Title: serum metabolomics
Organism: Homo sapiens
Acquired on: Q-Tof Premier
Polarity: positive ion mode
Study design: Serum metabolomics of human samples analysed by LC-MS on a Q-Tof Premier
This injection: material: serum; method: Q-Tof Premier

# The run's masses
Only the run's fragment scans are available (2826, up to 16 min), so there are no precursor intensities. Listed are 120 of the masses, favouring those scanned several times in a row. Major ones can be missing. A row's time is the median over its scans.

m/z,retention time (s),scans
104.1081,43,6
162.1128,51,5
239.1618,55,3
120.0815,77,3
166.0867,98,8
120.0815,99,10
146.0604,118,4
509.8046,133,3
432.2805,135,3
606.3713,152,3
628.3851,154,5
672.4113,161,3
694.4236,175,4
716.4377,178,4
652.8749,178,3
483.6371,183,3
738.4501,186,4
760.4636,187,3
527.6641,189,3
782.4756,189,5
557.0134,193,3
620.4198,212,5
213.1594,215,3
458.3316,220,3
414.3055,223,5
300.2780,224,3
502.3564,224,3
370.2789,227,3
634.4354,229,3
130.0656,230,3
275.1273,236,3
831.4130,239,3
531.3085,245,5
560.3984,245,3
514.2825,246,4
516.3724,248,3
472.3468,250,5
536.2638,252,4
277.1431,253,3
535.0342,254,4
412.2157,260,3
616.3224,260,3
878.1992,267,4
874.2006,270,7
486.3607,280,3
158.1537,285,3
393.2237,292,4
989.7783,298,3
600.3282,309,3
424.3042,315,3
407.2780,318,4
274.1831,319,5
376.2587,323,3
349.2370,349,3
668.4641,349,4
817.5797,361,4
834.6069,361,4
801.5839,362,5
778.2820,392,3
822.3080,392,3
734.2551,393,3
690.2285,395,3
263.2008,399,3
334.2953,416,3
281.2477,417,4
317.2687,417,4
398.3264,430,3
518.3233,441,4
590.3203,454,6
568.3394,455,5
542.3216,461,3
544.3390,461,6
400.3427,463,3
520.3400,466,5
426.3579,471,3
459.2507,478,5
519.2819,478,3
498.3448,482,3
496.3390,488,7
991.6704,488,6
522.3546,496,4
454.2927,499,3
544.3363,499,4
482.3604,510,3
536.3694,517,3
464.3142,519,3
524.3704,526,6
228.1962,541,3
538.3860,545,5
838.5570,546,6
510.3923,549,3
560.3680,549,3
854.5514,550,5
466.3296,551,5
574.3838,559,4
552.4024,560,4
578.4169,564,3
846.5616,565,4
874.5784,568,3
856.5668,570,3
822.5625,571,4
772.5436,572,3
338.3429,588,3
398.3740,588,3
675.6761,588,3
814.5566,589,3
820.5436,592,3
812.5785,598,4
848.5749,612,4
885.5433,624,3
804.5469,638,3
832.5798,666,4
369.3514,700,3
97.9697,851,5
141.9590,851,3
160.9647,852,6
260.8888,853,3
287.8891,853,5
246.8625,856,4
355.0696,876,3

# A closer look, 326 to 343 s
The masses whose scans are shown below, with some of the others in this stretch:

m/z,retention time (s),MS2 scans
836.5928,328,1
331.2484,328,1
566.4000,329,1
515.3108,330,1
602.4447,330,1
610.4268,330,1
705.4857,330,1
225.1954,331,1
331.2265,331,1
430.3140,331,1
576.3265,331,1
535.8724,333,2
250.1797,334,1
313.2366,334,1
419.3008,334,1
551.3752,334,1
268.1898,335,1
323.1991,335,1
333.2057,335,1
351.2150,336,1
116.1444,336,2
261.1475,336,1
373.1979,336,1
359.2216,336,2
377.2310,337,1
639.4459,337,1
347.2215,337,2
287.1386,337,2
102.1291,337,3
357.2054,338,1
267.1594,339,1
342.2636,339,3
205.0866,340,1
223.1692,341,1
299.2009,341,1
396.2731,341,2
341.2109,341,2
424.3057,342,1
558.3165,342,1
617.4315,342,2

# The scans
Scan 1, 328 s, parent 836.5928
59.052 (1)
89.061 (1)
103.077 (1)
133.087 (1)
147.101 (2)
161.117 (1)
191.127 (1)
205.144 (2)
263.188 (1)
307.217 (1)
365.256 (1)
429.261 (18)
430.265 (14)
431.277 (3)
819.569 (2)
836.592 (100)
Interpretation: Losses from the precursor: NH3 to 819.569. Small ions: 89.061 C4H9O2+.

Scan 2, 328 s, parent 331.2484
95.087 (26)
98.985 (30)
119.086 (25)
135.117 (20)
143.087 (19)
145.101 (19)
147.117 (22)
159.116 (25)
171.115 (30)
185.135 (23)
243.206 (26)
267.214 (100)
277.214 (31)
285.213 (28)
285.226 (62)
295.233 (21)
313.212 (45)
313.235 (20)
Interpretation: Small ions: 147.117 C11H15+, 143.087 C11H11+, 135.117 C10H15+.

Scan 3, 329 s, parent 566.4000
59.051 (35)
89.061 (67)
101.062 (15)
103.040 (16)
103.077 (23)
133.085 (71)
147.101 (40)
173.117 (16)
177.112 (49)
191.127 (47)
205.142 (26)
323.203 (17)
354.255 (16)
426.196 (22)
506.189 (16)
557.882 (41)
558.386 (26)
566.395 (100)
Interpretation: Small ions: 103.077 C5H11O2+, 103.040 C4H7O3+, 89.061 C4H9O2+. Often a marker: 89.061 (polyethylene glycol unit); isomers are possible.

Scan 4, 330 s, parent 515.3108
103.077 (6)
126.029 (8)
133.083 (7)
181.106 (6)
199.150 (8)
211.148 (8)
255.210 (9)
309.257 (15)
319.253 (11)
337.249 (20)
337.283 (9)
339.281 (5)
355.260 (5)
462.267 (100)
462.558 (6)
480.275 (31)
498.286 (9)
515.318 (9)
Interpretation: Tentative composition C29H43N2O6+. (p = 0.52).
Assigned peaks:
- 515.318 C29H43N2O6+ (precursor)
- 498.286 C29H40NO6+
- 480.275 C29H38NO5+
- 462.267 C29H36NO4+
- 355.260 C19H35N2O4+
- 339.281 C23H35N2+
- 337.249 C19H33N2O3+
- 255.210 C19H27+
- 211.148 C16H19+
- 199.150 C15H19+
- 103.077 C5H11O2+

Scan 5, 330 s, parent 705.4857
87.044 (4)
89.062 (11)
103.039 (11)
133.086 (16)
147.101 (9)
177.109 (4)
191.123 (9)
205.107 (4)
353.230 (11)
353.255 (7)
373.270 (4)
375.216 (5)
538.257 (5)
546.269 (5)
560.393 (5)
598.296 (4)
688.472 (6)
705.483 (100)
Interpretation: Small ions: 103.039 C4H7O3+, 87.044 C4H7O2+.

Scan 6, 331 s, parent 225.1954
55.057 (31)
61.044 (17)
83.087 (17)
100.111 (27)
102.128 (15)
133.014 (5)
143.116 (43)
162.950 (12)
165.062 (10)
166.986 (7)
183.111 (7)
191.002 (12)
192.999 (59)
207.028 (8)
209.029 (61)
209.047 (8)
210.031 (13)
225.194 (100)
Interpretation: Small ions: 102.128 C6H16N+.

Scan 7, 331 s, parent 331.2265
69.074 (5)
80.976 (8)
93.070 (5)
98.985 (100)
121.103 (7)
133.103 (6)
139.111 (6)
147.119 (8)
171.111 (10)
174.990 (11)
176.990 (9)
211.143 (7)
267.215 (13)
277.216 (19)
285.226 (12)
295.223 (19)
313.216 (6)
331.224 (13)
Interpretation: Tentative composition C21H31O3+. Some main peaks are unassigned, so the spectrum may be mixed.

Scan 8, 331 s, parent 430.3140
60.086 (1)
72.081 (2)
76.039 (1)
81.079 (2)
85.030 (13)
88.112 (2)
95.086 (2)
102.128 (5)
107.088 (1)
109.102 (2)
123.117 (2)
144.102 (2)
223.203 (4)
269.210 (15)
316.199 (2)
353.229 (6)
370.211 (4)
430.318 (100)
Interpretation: Small ions: 109.102 C8H13+, 102.128 C6H16N+, 95.086 C7H11+, 88.112 C5H14N+, 76.039 C2H6NO2+, 72.081 C4H10N+.

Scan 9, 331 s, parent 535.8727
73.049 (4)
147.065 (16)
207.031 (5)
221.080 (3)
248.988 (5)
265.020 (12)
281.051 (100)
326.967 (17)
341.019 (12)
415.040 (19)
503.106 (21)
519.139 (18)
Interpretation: Reads as siloxane background ion. (p = 0.95)

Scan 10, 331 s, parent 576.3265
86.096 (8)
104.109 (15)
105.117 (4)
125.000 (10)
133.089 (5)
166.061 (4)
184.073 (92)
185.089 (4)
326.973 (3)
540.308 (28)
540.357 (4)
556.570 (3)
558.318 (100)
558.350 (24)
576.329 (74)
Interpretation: Likely formula C28H50NO9P ([M+H]+, ion C28H51NO9P+). (p = 0.91). Likely class: Glycerophospholipids.
Assigned peaks:
- 576.329 C28H51NO9P+ (precursor)
- 558.318 C28H49NO8P+
- 540.308 C28H47NO7P+
- 184.073 C5H15NO4P+
- 125.000 C2H6O4P+
- 104.109 C5H14NO+
- 86.096 C5H12N+

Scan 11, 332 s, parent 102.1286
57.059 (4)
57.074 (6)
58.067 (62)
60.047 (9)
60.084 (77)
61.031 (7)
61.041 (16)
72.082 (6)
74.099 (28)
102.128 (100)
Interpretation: Composition C6H16N+; not identified further. Some main peaks are unassigned, so the spectrum may be mixed.

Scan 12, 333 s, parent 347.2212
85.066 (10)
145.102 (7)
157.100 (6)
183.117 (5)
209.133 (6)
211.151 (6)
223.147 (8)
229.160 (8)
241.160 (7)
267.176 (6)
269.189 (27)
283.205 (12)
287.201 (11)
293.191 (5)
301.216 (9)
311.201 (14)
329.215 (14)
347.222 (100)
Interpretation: Likely formula C21H30O4 ([M+H]+, ion C21H31O4+). (p = 0.82).
Assigned peaks:
- 347.222 C21H31O4+ (precursor)
- 329.215 C21H29O3+
- 311.201 C21H27O2+
- 301.216 C20H29O2+
- 293.191 C21H25O+
- 287.201 C19H27O2+
- 283.205 C20H27O+
- 269.189 C19H25O+
- 267.176 C19H23O+
- 241.160 C17H21O+
- 229.160 C16H21O+
- 183.117 C14H15+
- 145.102 C11H13+
- 85.066 C5H9O+

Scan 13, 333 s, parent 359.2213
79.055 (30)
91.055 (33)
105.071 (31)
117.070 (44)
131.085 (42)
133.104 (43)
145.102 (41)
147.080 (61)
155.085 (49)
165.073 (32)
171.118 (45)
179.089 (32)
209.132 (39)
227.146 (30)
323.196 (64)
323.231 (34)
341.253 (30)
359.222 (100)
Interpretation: Likely formula C22H30O4 ([M+H]+, ion C22H31O4+).

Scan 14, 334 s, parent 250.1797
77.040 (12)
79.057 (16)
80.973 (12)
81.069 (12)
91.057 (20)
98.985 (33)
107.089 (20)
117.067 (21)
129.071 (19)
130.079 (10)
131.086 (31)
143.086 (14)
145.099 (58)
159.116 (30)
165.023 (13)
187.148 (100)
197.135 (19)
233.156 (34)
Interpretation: Composition C15H24NO2+; not identified further. (p = 1.00).
Assigned peaks:
- 233.156 C15H21O2+
- 197.135 C15H17+
- 187.148 C14H19+
- 131.086 C10H11+
- 129.071 C10H9+
- 81.069 C6H9+
- 77.040 C6H5+

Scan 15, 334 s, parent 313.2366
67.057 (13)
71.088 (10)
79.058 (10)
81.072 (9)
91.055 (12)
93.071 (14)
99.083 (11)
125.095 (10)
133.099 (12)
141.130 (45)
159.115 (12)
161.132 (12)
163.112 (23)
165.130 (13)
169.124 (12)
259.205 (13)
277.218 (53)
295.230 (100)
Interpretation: Composition C18H33O4+; not identified further. (p = 1.00).
Assigned peaks:
- 295.230 C18H31O3+
- 277.218 C18H29O2+
- 259.205 C18H27O+
- 169.124 C10H17O2+
- 163.112 C11H15O+
- 93.071 C7H9+
- 91.055 C7H7+

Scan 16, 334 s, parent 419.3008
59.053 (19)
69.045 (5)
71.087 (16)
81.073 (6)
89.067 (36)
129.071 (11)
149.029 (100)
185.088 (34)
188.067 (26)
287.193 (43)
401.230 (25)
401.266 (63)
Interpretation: Small ions: 129.071 C10H9+, 71.087 C5H11+, 69.045 C3H5N2+.

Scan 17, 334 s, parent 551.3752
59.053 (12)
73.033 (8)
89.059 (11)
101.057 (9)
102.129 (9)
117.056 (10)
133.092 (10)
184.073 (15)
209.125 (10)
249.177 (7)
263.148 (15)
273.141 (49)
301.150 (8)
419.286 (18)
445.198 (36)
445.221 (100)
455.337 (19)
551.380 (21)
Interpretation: Small ions: 102.129 C6H16N+, 89.059 C4H9O2+.

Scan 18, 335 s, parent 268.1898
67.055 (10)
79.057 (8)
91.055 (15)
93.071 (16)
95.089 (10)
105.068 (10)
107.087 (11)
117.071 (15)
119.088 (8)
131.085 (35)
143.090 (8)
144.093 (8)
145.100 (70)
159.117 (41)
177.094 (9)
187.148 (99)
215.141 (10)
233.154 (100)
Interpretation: Likely formula C15H22O3 ([M+NH4]+, ion C15H26NO3+). (p = 0.99). Likely class: Prenol lipids.
Possible structures for C15H22O3 [M+NH4]+ (probability):
- Hydroxyvalerenic Acid, CC(=CC1CCC(C)C2C1=C(C)CC2O)C(=O)O: 0.10
- none of these: 0.90
Assigned peaks:
- 233.154 C15H21O2+
- 187.148 C14H19+
- 159.117 C12H15+
- 131.085 C10H11+
- 117.071 C9H9+
- 107.087 C8H11+
- 93.071 C7H9+
- 91.055 C7H7+
- 67.055 C5H7+

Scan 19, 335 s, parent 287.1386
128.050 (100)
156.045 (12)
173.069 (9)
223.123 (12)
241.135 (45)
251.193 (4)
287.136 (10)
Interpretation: Composition C16H19N2O3+; not identified further. (p = 1.00).
Assigned peaks:
- 241.135 C15H17N2O+
- 223.123 C15H15N2+
- 156.045 C10H6NO+
- 128.050 C9H6N+

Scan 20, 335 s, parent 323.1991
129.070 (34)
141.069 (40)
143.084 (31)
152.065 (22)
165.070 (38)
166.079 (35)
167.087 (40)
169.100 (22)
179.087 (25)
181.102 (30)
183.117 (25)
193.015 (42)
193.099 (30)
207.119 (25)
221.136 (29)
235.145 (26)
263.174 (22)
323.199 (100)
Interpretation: Tentative composition C22H27O2+.

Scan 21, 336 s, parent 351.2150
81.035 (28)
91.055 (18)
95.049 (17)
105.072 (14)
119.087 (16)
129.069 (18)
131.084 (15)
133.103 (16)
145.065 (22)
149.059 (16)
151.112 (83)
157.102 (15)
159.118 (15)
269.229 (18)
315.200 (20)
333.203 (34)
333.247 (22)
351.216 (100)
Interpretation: Composition C20H31O5+; not identified further. (p = 0.98).
Assigned peaks:
- 351.216 C20H31O5+ (precursor)
- 159.118 C12H15+
- 157.102 C12H13+
- 151.112 C10H15O+
- 149.059 C9H9O2+
- 145.065 C10H9O+
- 133.103 C10H13+
- 129.069 C10H9+
- 119.087 C9H11+
- 95.049 C6H7O+
- 91.055 C7H7+
- 81.035 C5H5O+

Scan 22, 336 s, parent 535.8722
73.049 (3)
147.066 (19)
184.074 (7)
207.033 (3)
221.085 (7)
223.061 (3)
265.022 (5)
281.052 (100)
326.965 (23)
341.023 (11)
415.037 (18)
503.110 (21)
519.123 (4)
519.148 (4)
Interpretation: Reads as siloxane background ion. (p = 0.95)

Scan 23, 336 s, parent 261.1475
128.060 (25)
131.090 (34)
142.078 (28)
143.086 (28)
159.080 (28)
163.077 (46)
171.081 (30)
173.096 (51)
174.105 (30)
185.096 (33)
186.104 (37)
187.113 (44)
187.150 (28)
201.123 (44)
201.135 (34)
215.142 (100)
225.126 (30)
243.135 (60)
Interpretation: Composition C16H21O3+; not identified further. (p = 0.98).
Assigned peaks:
- 187.150 C14H19+
- 187.113 C13H15O+
- 185.096 C13H13O+
- 173.096 C12H13O+
- 171.081 C12H11O+
- 163.077 C10H11O2+
- 159.080 C11H11O+
- 143.086 C11H11+

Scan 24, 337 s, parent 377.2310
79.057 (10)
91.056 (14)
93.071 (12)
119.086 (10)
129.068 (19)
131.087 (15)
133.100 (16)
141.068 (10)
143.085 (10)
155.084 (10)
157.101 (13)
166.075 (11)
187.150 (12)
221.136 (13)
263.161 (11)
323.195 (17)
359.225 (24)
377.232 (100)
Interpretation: Likely formula C22H32O5 ([M+H]+, ion C22H33O5+). (p = 0.76). Likely class: Fatty Acyls.
Assigned peaks:
- 377.232 C22H33O5+ (precursor)
- 359.225 C22H31O4+
- 187.150 C14H19+
- 157.101 C12H13+
- 143.085 C11H11+
- 133.100 C10H13+
- 131.087 C10H11+
- 119.086 C9H11+
- 93.071 C7H9+
- 91.056 C7H7+

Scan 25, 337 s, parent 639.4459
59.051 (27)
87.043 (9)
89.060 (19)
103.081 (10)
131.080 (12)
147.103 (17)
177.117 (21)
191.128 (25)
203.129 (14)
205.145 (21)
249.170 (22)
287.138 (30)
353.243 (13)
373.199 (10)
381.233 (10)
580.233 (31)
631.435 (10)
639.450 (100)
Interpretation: Small ions: 89.060 C4H9O2+. Often a marker: 89.060 (polyethylene glycol unit); isomers are possible.

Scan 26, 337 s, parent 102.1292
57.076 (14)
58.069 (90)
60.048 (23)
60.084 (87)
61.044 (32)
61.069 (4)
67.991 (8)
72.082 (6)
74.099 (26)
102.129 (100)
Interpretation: Losses from the precursor: C2H4 to 74.099, C3H6 to 60.084. Small ions: 72.082 C4H10N+.

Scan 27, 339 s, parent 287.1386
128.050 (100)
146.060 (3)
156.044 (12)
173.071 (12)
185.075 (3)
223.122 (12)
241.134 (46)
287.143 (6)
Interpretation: Composition C16H19N2O3+; not identified further. (p = 1.00).
Assigned peaks:
- 287.143 C16H19N2O3+ (precursor)
- 241.134 C15H17N2O+
- 223.122 C15H15N2+
- 173.071 C10H9N2O+
- 156.044 C10H6NO+
- 128.050 C9H6N+

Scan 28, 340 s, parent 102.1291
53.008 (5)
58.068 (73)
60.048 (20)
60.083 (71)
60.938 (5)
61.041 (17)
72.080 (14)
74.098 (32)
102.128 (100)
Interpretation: Losses from the precursor: C2H4 to 74.098, C3H6 to 60.083. Small ions: 74.098 C4H12N+.

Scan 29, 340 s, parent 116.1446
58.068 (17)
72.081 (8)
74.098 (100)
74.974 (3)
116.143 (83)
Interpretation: Tentative composition C7H18N+. Some main peaks are unassigned, so the spectrum may be mixed.

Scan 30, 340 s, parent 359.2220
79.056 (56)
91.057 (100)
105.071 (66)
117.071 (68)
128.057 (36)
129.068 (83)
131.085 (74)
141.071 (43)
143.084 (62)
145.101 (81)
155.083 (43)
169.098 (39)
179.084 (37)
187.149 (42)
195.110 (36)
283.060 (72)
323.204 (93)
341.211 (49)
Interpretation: Losses from the precursor: 2 H2O to 323.204. Small ions: 141.071 C11H9+, 117.071 C9H9+, 105.071 C8H9+, 79.056 C6H7+. Candidate ion formulas, none certain: C17H36NaO4S+, score 0.08.

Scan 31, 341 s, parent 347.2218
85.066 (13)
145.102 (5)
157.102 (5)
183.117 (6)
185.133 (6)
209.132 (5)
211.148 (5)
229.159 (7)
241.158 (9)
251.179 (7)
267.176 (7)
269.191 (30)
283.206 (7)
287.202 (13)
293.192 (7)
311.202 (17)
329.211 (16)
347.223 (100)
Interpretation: Composition C21H31O4+; not identified further. (p = 1.00).
Possible structures for C21H30O4 [M+H]+ (probability):
- CC(=O)C1CCC2C3=CC(=O)C4CC(O)C(O)CC4(C)C3CCC12C: 0.13
- CC(=O)C1CCC2C3C(=O)C=C4CC(O)CCC4(C)C3C(O)CC12C: 0.05
- none of these: 0.82
Assigned peaks:
- 347.223 C21H31O4+ (precursor)
- 329.211 C21H29O3+
- 311.202 C21H27O2+
- 293.192 C21H25O+
- 287.202 C19H27O2+
- 283.206 C20H27O+
- 269.191 C19H25O+
- 267.176 C19H23O+
- 251.179 C19H23+
- 241.158 C17H21O+
- 229.159 C16H21O+
- 211.148 C16H19+
- 185.133 C14H17+
- 183.117 C14H15+
- 157.102 C12H13+
- 145.102 C11H13+
- 85.066 C5H9O+

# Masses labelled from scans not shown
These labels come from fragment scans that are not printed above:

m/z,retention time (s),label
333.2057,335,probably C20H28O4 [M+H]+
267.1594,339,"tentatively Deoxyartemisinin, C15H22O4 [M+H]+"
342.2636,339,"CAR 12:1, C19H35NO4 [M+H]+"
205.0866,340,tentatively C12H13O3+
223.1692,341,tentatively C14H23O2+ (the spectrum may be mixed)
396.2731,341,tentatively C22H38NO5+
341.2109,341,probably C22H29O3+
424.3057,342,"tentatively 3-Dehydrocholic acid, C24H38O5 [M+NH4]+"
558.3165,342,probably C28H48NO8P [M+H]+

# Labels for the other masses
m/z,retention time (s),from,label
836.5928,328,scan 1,unknown
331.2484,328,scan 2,unknown
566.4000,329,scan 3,unknown
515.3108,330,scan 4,tentatively C29H43N2O6+
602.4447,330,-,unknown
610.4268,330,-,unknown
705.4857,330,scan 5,unknown
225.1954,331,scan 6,unknown
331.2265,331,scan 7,tentatively C21H31O3+ (the spectrum may be mixed)
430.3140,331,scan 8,unknown
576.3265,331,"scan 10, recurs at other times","probably C28H50NO9P [M+H]+ (perhaps background, or a peak's tail)"
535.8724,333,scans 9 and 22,probably a siloxane background ion
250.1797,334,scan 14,C15H24NO2+
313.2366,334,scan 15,C18H33O4+
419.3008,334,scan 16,unknown
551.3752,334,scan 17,unknown
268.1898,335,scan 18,probably C15H22O3 [M+NH4]+
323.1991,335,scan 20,tentatively C22H27O2+
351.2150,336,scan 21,C20H31O5+
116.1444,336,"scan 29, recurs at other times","tentatively C7H18N+ (the spectrum may be mixed) (perhaps background, or a peak's tail)"
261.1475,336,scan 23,C16H21O3+
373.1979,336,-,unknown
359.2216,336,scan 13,probably C22H30O4 [M+H]+
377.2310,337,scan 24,probably C22H32O5 [M+H]+
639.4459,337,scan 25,unknown
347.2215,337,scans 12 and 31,probably C21H30O4 [M+H]+
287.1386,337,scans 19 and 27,C16H19N2O3+
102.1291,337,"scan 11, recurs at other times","probably C6H16N+ (the spectrum may be mixed) (perhaps background, or a peak's tail)"
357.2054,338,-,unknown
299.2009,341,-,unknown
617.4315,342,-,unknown